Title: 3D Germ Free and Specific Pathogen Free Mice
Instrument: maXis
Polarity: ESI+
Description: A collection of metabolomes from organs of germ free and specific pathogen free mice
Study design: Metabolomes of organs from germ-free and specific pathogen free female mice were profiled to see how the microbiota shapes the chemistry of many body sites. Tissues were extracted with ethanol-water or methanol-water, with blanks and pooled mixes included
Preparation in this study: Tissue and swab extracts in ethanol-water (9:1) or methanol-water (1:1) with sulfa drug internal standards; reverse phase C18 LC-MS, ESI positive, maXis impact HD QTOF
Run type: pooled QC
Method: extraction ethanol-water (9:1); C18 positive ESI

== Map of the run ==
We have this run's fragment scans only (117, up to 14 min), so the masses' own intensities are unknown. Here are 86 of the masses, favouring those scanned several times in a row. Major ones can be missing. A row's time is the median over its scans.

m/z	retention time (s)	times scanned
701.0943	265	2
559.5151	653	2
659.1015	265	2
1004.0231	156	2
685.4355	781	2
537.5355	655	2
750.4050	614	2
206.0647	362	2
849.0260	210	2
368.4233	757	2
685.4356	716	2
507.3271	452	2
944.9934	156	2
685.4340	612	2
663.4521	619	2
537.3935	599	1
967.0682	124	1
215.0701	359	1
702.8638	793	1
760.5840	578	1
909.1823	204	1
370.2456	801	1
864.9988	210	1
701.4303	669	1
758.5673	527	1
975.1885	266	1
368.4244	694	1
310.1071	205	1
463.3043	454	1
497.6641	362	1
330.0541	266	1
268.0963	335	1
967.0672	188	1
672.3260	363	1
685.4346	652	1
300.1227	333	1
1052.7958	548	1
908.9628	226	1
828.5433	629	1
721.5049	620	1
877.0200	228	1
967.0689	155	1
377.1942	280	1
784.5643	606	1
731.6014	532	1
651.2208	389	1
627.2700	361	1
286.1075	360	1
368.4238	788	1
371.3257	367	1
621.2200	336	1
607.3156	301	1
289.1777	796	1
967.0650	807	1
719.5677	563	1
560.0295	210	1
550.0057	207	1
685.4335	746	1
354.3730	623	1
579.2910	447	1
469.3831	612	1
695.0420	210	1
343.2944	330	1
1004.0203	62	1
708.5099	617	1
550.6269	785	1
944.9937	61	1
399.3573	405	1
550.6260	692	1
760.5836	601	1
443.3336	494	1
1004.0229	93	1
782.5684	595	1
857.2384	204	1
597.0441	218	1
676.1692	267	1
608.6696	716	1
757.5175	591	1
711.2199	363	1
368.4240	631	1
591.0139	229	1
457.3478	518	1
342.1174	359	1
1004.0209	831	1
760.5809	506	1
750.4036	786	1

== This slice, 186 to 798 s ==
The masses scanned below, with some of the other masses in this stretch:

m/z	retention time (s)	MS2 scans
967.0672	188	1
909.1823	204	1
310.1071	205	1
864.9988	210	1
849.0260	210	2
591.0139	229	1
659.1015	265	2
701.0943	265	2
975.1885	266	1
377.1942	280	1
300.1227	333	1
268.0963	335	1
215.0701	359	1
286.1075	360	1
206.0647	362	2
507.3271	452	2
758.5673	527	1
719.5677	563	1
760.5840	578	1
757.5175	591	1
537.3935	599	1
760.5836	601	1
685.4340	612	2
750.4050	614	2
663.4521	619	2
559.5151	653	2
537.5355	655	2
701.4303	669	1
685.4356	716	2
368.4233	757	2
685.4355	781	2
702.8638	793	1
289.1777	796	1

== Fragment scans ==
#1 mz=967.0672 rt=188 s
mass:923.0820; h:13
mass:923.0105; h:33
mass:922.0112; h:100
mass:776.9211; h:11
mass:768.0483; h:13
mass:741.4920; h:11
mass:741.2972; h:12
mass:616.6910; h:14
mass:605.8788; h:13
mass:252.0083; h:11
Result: Precursor loses CO2 to 923.0820, C2H7N to 922.0112.

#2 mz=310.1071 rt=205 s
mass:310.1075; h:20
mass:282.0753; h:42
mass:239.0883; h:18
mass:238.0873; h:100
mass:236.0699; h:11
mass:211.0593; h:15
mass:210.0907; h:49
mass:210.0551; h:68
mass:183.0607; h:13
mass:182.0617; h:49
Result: Precursor loses C2H4 to 282.0753.

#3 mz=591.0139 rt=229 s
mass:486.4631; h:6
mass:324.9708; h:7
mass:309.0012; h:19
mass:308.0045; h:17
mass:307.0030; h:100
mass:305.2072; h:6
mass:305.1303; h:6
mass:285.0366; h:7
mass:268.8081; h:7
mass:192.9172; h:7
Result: Composition C20H18Cl2N8NaO4S2+; not identified further. A better scan would help confirm this.

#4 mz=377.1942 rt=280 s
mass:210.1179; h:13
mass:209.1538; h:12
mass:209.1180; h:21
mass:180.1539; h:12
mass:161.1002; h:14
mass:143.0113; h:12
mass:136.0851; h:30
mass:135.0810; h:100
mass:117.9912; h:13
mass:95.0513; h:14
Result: Best ion formula, uncertain: C21H29O6+. Some main peaks are unassigned, so the spectrum may be mixed.

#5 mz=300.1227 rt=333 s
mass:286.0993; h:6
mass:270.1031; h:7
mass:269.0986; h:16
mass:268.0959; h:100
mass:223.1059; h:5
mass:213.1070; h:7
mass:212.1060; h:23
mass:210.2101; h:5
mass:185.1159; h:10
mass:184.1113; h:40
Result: Precursor loses CH4O to 268.0959. Formula candidates: C17H18NO4+ 0.44.

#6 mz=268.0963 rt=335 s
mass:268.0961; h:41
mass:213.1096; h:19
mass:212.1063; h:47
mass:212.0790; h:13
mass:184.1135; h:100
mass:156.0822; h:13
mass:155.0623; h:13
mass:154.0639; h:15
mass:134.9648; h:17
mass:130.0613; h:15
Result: Best ion formula, uncertain: C16H14NO3+.

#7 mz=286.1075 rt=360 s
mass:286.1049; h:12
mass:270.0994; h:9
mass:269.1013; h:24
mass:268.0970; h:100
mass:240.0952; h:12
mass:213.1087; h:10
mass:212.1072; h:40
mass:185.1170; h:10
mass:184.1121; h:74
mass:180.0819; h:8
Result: Likely Coumarin 343, O=C(O)c1cc2cc3c4c(c2oc1=O)CCCN4CCC3 (C16H15NO4, [M+H]+). Likely class: Coumarins and derivatives. A better scan would help confirm this.
Structure candidates for C16H15NO4 [M+H]+, most likely first: Coumarin 343, O=C(O)c1cc2cc3c4c(c2oc1=O)CCCN4CCC3: 79%; none of these: 21%
Peak assignments: 286.1049 C16H16NO4+ (precursor); 268.0970 C16H14NO3+ (loss of H2O); 212.1072 C14H14NO+ (loss of C2H2O3); 184.1121 C13H14N+

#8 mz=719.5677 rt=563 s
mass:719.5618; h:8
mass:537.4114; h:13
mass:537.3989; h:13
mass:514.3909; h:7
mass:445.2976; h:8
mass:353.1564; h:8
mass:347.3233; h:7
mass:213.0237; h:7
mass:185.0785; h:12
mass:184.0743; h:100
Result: Best ion formula, uncertain: C39H80N2O7P+.
Peak assignments: 719.5618 C39H80N2O7P+ (precursor); 184.0743 C5H15NO4P+

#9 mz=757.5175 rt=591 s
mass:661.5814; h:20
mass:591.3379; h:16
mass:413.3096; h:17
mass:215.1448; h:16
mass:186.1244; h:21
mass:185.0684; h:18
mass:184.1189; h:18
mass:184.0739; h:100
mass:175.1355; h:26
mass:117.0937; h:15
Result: Unassigned.

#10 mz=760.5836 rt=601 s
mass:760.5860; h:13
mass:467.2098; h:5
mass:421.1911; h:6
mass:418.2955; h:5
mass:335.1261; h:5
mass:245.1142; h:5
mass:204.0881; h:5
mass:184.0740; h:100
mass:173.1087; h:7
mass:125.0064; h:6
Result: Probably PC 34:1, C42H82NO8P, as [M+H]+.
Peak assignments: 760.5860 C42H83NO8P+ (precursor); 418.2955 C25H40NO4+; 245.1142 C8H22O6P+; 184.0740 C5H15NO4P+

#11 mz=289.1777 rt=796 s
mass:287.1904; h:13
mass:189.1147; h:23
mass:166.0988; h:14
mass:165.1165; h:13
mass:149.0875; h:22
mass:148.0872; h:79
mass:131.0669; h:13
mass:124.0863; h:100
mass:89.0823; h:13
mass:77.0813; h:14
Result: By mass alone: 124.0863 C6H10N3+.

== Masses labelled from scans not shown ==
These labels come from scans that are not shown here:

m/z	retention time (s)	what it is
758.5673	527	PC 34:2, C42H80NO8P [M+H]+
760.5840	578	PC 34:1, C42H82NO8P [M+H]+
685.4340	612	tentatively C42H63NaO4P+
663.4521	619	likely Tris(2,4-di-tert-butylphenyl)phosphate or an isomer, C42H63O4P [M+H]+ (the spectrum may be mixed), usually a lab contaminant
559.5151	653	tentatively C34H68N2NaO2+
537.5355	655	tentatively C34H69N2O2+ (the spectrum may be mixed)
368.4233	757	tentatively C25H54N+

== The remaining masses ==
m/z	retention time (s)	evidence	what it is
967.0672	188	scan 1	unlabelled
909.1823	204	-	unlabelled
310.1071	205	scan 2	unlabelled
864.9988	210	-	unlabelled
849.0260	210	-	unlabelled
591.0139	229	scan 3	probably C20H18Cl2N8NaO4S2+
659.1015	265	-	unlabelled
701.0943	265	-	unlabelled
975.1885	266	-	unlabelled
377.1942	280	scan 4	tentatively C21H29O6+ (the spectrum may be mixed)
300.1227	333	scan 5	unlabelled
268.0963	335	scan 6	tentatively C16H14NO3+
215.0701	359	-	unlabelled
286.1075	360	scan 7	likely Coumarin 343, C16H15NO4 [M+H]+, usually a lab contaminant
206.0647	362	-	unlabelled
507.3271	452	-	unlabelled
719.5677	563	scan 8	tentatively C39H80N2O7P+
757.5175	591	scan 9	unlabelled
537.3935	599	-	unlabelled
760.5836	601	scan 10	likely PC 34:1, C42H82NO8P [M+H]+
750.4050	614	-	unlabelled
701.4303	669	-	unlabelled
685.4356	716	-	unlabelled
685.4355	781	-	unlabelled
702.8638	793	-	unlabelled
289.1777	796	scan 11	unlabelled